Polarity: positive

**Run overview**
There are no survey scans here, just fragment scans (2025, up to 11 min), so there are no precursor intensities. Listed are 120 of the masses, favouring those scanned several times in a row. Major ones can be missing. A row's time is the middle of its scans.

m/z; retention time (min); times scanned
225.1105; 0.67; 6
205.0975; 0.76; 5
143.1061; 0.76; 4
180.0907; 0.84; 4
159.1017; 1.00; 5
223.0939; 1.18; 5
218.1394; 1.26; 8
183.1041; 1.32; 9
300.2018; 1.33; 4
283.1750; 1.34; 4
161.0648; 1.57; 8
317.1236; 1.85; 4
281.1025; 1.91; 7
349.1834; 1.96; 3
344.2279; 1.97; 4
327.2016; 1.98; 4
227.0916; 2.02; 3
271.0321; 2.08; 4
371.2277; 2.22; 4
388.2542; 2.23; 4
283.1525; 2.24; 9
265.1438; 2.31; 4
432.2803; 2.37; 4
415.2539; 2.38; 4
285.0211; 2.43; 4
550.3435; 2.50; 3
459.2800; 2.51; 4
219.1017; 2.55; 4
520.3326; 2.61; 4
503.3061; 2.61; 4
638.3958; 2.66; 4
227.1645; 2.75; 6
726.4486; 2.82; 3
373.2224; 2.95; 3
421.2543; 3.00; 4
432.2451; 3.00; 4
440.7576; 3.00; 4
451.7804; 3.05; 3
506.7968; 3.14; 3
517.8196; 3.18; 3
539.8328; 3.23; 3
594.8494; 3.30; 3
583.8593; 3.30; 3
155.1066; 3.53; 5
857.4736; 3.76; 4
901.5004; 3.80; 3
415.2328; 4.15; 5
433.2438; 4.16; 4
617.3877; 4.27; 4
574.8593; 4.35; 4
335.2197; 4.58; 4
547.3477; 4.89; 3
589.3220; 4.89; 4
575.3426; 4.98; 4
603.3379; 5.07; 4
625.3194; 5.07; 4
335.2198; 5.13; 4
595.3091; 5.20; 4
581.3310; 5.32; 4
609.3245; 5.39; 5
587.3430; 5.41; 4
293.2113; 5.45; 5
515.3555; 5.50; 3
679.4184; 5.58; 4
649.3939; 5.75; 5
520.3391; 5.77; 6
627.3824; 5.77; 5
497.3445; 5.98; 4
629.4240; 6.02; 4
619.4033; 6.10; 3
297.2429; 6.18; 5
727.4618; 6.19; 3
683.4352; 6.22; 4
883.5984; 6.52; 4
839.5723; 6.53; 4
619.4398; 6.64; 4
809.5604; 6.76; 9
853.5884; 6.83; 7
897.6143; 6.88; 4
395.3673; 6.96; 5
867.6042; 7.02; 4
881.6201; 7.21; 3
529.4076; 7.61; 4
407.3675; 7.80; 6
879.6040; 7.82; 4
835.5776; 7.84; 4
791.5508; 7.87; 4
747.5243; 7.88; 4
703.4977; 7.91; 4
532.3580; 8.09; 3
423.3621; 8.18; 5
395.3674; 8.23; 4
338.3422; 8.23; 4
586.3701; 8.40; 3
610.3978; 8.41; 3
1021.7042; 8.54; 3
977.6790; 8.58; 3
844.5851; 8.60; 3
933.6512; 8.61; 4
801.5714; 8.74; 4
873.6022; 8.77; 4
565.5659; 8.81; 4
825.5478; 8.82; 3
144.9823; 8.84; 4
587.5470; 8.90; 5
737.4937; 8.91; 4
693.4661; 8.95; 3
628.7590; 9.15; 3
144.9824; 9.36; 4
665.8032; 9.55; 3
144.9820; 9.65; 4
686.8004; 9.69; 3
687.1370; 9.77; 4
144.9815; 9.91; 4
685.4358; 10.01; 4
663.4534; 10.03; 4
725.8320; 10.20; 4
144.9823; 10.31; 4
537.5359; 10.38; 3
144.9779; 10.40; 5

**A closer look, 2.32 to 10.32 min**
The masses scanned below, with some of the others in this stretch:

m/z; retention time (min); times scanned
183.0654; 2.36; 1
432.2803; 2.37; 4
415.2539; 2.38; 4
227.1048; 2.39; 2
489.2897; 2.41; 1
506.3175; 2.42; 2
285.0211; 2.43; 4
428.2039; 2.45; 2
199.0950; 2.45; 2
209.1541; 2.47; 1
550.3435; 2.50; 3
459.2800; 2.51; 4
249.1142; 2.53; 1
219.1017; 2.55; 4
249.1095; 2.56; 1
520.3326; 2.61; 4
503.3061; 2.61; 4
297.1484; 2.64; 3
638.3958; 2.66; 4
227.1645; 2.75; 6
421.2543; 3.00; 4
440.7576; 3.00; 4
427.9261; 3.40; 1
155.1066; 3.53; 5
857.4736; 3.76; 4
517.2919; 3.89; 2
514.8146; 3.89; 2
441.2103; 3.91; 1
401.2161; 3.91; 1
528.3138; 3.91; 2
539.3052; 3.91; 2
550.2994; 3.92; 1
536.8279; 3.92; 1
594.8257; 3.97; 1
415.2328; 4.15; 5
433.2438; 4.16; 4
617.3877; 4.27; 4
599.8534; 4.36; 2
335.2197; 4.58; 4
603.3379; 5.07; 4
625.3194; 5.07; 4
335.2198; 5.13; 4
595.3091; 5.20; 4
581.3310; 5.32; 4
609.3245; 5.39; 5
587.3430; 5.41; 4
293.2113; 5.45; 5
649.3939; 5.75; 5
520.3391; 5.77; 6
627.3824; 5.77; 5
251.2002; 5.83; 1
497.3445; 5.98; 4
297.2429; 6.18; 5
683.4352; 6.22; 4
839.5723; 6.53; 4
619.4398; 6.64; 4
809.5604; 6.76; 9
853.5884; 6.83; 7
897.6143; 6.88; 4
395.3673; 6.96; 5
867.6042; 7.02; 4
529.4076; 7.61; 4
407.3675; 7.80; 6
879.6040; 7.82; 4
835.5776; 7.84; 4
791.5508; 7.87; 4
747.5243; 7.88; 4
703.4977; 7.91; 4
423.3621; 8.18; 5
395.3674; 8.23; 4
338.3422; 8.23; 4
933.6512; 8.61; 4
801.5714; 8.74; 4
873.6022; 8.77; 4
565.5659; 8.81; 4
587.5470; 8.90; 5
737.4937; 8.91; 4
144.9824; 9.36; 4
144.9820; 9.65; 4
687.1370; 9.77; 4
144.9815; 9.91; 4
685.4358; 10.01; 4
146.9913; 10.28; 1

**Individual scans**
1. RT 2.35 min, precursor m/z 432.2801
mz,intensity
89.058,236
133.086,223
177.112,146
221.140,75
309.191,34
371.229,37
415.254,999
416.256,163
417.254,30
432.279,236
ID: Likely Nonaethylene glycol, OCCOCCOCCOCCOCCOCCOCCOCCOCCO (C18H38O10, [M+NH4]+).
Possible structures for C18H38O10 [M+NH4]+ (probability): Nonaethylene glycol, OCCOCCOCCOCCOCCOCCOCCOCCOCCO: 0.87; not listed: 0.13
Assigned peaks: 133.086 C6H13O3+ (piece *CCOCCOCCO); 177.112 C8H17O4+ (piece *CCOCCOCCOCCO); 415.254 C18H39O10+ (loss of NH3); 432.279 C18H42NO10+ precursor

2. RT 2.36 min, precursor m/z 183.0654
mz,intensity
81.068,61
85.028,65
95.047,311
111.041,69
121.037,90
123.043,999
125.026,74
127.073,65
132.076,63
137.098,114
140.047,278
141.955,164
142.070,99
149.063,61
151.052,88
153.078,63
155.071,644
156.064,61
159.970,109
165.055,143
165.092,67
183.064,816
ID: [M+H]+ of C9H10O4; a weak lead is Syringaldehyde, COc1cc(C=O)cc(OC)c1O or something close to it. Likely class: Phenols.
Possible structures for C9H10O4 [M+H]+ (probability): Syringaldehyde, COc1cc(C=O)cc(OC)c1O: 0.26; 2-hydroxy-3,4-dimethoxybenzaldehyde, COc1ccc(C=O)c(O)c1OC: 0.03; 5-hydroxy-2,4-dimethoxybenzaldehyde, COc1cc(OC)c(C=O)cc1O: 0.03; not listed: 0.68
Assigned peaks: 85.028 C4H5O2+ (loss of C5H6O2); 123.043 C7H7O2+ (loss of C2H4O2); 140.047 C7H8O3+•; 155.071 C8H11O3+ (loss of CO); 165.055 C9H9O3+ (loss of H2O); 183.064 C9H11O4+ precursor

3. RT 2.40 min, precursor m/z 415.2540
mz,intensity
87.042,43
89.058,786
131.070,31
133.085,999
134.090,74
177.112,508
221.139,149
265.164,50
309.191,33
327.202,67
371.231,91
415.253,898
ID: Elutes with scan 1, and the two masses fit one molecule, C18H38O10, as [M+NH4]+ there and [M+H]+ here. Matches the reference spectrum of Nonaethylene glycol. Formula C18H38O10, ion [M+H]+, structure OCCOCCOCCOCCOCCOCCOCCOCCOCCO.
Assigned peaks: 131.070 C6H11O3+; 133.085 C6H13O3+ (piece *CCOCCOCCO); 177.112 C8H17O4+ (piece *CCOCCOCCOCCO); 221.139 C10H21O5+ (piece *CCOCCOCCOCCOCCO); 265.164 C12H25O6+ (piece *CCOCCOCCOCCOCCOCCO); 309.191 C14H29O7+ (piece *CCOCCOCCOCCOCCOCCOCCO); 327.202 C14H31O8+ (piece *OCCOCCOCCOCCOCCOCCOCCO); 415.253 C18H39O10+ precursor

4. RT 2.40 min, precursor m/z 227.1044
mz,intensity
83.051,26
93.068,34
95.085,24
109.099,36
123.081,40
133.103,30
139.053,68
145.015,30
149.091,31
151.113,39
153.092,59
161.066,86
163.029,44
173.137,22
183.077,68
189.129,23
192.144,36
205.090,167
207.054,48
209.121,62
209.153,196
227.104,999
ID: Small ions: 95.085 C7H11+.

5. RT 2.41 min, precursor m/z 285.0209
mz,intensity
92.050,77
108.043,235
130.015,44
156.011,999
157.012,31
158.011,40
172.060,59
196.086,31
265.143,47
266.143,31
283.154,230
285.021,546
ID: [M+H]+ of C10H9ClN4O2S; best candidate, uncertain: Sulfaclozine, Nc1ccc(S(=O)(=O)Nc2cncc(Cl)n2)cc1. Likely class: Benzene and substituted derivatives. This scan alone may not settle the call.
Possible structures for C10H9ClN4O2S [M+H]+ (probability): Sulfaclozine, Nc1ccc(S(=O)(=O)Nc2cncc(Cl)n2)cc1: 0.54; Sulfachloropyridazine, Nc1ccc(S(=O)(=O)Nc2ccc(Cl)nn2)cc1: 0.32; not listed: 0.14
Assigned peaks: 92.050 C6H6N+ (loss of C4H4ClN3O2S); 108.043 C4H4N4+•; 156.011 C6H6NO2S+ (loss of C4H4ClN3); 158.011 C5H5ClN3O+ (loss of C5H5NOS); 285.021 C10H10ClN4O2S+ precursor

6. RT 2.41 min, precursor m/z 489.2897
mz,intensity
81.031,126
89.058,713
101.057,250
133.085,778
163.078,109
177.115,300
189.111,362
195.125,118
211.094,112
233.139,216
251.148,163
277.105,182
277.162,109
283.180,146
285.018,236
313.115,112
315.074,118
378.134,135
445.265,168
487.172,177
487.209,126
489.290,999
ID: Best ion formula, uncertain: C21H45O12+. This scan alone may not settle the call.

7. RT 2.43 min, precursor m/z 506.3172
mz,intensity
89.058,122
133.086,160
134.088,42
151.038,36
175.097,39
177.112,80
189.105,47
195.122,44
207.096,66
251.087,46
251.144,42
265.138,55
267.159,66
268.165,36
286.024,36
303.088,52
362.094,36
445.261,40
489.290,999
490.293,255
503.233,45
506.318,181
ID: Best ion formula, uncertain: C21H48NO12+. This ion alone may not settle the call.
Assigned peaks: 133.086 C6H13O3+; 177.112 C8H17O4+; 195.122 C8H19O5+; 267.159 C15H23O4+; 489.290 C21H45O12+ (loss of NH3); 506.318 C21H48NO12+ precursor

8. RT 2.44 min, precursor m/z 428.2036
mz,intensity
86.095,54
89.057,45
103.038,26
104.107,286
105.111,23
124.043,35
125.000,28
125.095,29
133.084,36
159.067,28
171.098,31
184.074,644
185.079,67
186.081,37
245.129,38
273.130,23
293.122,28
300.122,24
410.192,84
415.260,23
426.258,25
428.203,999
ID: Tentatively the lipid LPC 9:1;O2 (C17H34NO9P, [M+H]+). This scan alone may not settle the call.
Assigned peaks: 103.038 C4H7O3+; 104.107 C5H14NO+; 125.000 C2H6O4P+; 125.095 C8H13O+; 184.074 C5H15NO4P+; 245.129 C12H22O3P+ (loss of C5H13NO6); 410.192 C17H33NO8P+ (loss of H2O); 428.203 C17H35NO9P+ precursor

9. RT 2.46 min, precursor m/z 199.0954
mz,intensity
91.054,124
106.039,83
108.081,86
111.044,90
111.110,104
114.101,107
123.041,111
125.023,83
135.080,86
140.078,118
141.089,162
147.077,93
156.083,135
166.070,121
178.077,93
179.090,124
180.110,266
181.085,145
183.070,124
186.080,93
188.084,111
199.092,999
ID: Mass differences fit H2O to 181.085, HF to 179.090, CH2O2 + H2O to 135.080. Small ions: 111.044 C6H7O2+, 108.081 C7H10N+, 91.054 C7H7+. Often a marker: 91.054 (benzyl or tropylium); isomers are possible.

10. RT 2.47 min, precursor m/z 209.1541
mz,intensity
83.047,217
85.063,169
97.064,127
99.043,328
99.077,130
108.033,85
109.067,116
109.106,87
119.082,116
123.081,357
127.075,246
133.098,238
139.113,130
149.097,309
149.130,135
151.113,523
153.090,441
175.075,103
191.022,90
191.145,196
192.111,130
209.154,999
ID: Best ion formula, uncertain: C13H21O2+.

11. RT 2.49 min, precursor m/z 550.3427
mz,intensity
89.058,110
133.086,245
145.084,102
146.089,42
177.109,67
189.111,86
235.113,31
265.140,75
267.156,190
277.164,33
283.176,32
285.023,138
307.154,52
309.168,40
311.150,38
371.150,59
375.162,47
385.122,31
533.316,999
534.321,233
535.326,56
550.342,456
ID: Best ion formula, uncertain: C23H52NO13+. This ion alone may not settle the call.
Assigned peaks: 133.086 C6H13O3+; 533.316 C23H49O13+ (loss of NH3); 550.342 C23H52NO13+ precursor

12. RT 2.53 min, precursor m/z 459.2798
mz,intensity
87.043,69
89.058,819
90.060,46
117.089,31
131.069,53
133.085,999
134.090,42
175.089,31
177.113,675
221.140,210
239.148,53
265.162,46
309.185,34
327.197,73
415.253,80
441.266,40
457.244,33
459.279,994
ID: Likely decaethylene glycol, OCCOCCOCCOCCOCCOCCOCCOCCOCCOCCO (C20H42O11, [M+H]+). Likely class: Organooxygen compounds. This scan alone may not settle the call.
Possible structures for C20H42O11 [M+H]+ (probability): decaethylene glycol, OCCOCCOCCOCCOCCOCCOCCOCCOCCOCCO: 0.74; not listed: 0.26
Assigned peaks: 87.043 C4H7O2+; 131.069 C6H11O3+; 133.085 C6H13O3+ (piece *CCOCCOCCO); 177.113 C8H17O4+ (piece *CCOCCOCCOCCO); 239.148 C10H23O6+ (piece *OCCOCCOCCOCCOCCO); 415.253 C18H39O10+ (loss of C2H4O); 459.279 C20H43O11+ precursor

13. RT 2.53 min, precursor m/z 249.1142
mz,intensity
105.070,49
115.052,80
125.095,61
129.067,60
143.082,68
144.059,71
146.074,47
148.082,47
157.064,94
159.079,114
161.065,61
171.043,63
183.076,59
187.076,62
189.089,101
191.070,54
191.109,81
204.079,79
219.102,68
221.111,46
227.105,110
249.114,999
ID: Small ions: 105.070 C8H9+.

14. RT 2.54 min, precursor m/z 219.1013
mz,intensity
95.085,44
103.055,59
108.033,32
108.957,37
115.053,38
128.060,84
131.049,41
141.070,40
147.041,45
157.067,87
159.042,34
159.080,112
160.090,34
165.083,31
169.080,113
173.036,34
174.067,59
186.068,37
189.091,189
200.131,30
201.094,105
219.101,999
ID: Composition C13H15O3+; not identified further.

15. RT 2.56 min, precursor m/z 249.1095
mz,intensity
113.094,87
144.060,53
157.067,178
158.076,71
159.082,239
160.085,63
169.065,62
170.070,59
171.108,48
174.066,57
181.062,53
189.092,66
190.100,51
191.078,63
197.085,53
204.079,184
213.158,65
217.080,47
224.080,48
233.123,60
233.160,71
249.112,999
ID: Small ions: 170.070 C10H8N3+.

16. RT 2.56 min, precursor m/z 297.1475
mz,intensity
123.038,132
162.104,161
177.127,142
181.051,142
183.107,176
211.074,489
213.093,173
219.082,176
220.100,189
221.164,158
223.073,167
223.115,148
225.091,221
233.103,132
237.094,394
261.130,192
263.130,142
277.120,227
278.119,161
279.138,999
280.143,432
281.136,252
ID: Composition C19H21O3+; not identified further. This scan alone may not settle the call.

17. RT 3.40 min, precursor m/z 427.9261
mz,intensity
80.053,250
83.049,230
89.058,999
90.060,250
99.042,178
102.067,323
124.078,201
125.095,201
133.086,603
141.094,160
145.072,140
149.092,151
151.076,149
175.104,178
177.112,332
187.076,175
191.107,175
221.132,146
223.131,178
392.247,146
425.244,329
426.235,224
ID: Small ions: 151.076 C9H11O2+, 149.092 C5H13N2O3+, 133.086 C6H13O3+. Often a marker: 133.086 (polyethylene glycol unit); isomers are possible.

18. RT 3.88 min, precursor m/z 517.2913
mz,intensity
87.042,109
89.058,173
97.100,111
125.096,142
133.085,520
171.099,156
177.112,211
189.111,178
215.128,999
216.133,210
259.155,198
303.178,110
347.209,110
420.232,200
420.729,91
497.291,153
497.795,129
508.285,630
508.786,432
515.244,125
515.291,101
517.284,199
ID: Small ions: 125.096 C8H13O+, 97.100 C7H13+.

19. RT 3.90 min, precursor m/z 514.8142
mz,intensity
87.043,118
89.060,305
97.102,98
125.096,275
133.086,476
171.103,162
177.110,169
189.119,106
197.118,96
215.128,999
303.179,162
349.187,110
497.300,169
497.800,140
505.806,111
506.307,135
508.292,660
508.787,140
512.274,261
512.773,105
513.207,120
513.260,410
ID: Small ions: 133.086 C6H13O3+, 97.102 C7H13+, 89.060 C4H9O2+, 87.043 C4H7O2+. Often a marker: 133.086 (polyethylene glycol unit), 89.060 (polyethylene glycol unit); isomers are possible.

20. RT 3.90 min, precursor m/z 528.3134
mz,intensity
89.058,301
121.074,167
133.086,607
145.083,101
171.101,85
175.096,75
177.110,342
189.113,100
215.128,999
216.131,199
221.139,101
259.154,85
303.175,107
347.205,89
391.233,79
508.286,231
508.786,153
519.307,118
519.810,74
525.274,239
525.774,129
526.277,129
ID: Small ions: 171.101 C9H15O3+, 133.086 C6H13O3+. Often a marker: 133.086 (polyethylene glycol unit); isomers are possible.

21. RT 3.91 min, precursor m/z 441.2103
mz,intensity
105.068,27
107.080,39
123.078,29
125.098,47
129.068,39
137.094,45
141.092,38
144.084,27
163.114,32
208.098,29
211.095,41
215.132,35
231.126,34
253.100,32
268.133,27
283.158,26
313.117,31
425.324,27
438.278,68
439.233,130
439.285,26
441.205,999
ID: Unassigned.

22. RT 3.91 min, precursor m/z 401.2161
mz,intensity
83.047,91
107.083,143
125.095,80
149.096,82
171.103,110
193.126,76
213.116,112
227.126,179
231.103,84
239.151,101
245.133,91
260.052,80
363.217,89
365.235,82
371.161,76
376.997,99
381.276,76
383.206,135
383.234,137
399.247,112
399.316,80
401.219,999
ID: Best ion formula, uncertain: C20H33O8+. This scan alone may not settle the call.

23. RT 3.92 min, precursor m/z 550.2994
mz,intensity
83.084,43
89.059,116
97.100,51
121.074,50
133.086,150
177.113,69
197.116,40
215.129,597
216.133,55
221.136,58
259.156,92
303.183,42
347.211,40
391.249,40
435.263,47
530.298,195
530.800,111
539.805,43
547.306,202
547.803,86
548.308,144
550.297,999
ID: Best ion formula, uncertain: C29H44NO9+. The call may need more than this one scan.

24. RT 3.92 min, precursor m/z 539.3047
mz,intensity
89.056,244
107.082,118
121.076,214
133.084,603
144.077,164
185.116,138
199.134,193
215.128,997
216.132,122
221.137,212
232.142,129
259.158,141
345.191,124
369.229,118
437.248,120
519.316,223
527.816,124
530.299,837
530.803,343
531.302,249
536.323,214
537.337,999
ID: Small ions: 121.076 C7H9N2+.

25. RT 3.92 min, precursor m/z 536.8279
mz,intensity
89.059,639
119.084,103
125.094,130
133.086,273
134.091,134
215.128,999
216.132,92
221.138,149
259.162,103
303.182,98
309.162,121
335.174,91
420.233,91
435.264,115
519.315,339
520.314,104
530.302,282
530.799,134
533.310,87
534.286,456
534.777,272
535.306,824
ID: Small ions: 133.086 C6H13O3+, 89.059 C4H9O2+. Often a marker: 133.086 (polyethylene glycol unit), 89.059 (polyethylene glycol unit); isomers are possible.

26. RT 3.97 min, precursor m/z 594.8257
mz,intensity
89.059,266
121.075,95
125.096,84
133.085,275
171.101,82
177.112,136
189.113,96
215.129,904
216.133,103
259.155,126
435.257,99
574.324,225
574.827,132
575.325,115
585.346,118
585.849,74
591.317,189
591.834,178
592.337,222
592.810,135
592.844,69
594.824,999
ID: Small ions: 171.101 C9H15O3+, 125.096 C8H13O+, 121.075 C7H9N2+.

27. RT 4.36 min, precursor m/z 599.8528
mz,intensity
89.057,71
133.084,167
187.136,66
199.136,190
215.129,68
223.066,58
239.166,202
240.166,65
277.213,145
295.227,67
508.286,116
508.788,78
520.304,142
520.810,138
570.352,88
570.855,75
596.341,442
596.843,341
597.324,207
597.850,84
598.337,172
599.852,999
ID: Mass differences fit C3H9NO2 to 508.788.

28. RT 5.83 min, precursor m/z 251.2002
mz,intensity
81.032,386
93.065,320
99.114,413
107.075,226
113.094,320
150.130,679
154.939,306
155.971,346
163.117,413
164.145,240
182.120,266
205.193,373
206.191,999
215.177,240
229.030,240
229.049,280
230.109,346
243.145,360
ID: Best ion formula, uncertain: C16H27O2+. This ion alone may not settle the call. Much of the strong signal is not assigned to this ion.

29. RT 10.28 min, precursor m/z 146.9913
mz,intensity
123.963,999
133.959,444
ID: Reads as inorganic or metal-containing ion.

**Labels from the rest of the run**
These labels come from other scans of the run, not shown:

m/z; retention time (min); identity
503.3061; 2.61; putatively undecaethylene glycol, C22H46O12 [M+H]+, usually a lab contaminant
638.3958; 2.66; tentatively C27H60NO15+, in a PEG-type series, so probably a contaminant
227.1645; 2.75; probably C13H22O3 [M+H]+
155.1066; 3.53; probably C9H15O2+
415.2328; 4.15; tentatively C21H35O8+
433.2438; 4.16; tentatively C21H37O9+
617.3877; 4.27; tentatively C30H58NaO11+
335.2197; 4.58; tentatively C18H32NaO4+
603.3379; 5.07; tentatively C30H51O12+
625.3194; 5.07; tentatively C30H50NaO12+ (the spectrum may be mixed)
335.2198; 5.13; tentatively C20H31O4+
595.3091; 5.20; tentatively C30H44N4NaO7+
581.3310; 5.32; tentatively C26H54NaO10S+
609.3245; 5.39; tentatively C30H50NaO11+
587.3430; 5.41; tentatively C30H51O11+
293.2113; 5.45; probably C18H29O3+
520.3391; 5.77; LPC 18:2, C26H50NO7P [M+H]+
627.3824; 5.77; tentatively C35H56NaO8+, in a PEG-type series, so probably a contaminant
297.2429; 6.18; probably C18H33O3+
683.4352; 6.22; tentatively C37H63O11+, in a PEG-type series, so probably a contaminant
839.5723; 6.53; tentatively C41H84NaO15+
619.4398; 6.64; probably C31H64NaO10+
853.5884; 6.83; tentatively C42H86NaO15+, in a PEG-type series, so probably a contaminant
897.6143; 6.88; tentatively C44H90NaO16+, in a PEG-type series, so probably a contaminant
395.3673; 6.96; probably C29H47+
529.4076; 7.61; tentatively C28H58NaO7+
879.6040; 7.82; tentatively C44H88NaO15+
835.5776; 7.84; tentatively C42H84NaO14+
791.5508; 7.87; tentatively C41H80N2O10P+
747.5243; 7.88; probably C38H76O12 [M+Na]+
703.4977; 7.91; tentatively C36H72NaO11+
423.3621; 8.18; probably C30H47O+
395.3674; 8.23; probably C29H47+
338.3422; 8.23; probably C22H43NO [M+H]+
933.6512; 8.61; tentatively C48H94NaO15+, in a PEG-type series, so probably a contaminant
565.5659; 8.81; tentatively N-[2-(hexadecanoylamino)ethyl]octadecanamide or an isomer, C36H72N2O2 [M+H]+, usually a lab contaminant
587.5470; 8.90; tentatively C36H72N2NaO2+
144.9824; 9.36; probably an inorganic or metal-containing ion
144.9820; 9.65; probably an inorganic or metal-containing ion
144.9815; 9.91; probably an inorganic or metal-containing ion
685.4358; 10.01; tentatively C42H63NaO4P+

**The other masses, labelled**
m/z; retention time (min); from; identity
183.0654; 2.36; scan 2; tentatively Syringaldehyde or an isomer, C9H10O4 [M+H]+
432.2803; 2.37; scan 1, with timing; probably [M+NH4]+ of the molecule that gives 415.2539 (putatively Nonaethylene glycol), usually a lab contaminant
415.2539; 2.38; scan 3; putatively Nonaethylene glycol, C18H38O10 [M+H]+, usually a lab contaminant
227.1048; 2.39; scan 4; unknown
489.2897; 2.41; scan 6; tentatively C21H45O12+
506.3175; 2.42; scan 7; tentatively C21H48NO12+, in a PEG-type series, so probably a contaminant
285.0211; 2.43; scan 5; tentatively Sulfaclozine, C10H9ClN4O2S [M+H]+, often an added standard
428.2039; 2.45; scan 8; tentatively LPC 9:1;O2, C17H34NO9P [M+H]+
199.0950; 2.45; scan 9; unknown
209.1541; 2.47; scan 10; tentatively C13H21O2+
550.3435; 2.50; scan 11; tentatively C23H52NO13+, in a PEG-type series, so probably a contaminant
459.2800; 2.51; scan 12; likely decaethylene glycol, C20H42O11 [M+H]+, usually a lab contaminant
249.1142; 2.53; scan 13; unknown
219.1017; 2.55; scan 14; probably C13H15O3+
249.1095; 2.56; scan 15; unknown
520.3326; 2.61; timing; probably [M+NH4]+ of the molecule that gives 503.3061 (putatively undecaethylene glycol), usually a lab contaminant
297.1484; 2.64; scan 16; probably C19H21O3+
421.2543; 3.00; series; likely a PEG-type polymer or detergent, one of a series 44.026 Da apart in neutral mass
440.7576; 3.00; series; likely a PEG-type polymer or detergent, one of a series 44.026 Da apart in neutral mass
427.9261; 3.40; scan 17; unknown
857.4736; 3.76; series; likely a PEG-type polymer or detergent, one of a series 44.026 Da apart in neutral mass
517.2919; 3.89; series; likely a PEG-type polymer or detergent, one of a series 44.026 Da apart in neutral mass
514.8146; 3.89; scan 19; unknown
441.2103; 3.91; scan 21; unknown
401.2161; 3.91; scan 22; tentatively C20H33O8+
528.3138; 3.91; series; likely a PEG-type polymer or detergent, one of a series 44.026 Da apart in neutral mass
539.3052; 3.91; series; likely a PEG-type polymer or detergent, one of a series 44.026 Da apart in neutral mass
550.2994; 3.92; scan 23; tentatively C29H44NO9+
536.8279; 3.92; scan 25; unknown
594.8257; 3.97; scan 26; unknown
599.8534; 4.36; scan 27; unknown
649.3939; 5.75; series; likely a PEG-type polymer or detergent, one of a series 44.026 Da apart in neutral mass
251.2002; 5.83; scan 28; tentatively C16H27O2+ (the spectrum may be mixed)
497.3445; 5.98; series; likely a PEG-type polymer or detergent, one of a series 44.026 Da apart in neutral mass
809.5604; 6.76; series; likely a PEG-type polymer or detergent, one of a series 44.026 Da apart in neutral mass
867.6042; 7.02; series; likely a PEG-type polymer or detergent, one of a series 44.026 Da apart in neutral mass
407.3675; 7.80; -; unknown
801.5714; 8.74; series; likely a PEG-type polymer or detergent, one of a series 44.026 Da apart in neutral mass
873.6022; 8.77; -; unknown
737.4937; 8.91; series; likely a PEG-type polymer or detergent, one of a series 44.026 Da apart in neutral mass
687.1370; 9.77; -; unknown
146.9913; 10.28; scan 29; probably an inorganic or metal-containing ion

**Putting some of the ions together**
- At 2.38 min, 2 masses probably come from one molecule, putatively Nonaethylene glycol (C18H38O10), usually a lab contaminant: 415.2539 [M+H]+ and 432.2803 [M+NH4]+.
- At 2.61 min, 2 masses probably come from one molecule, putatively undecaethylene glycol (C22H46O12), usually a lab contaminant: 503.3061 [M+H]+ and 520.3326 [M+NH4]+.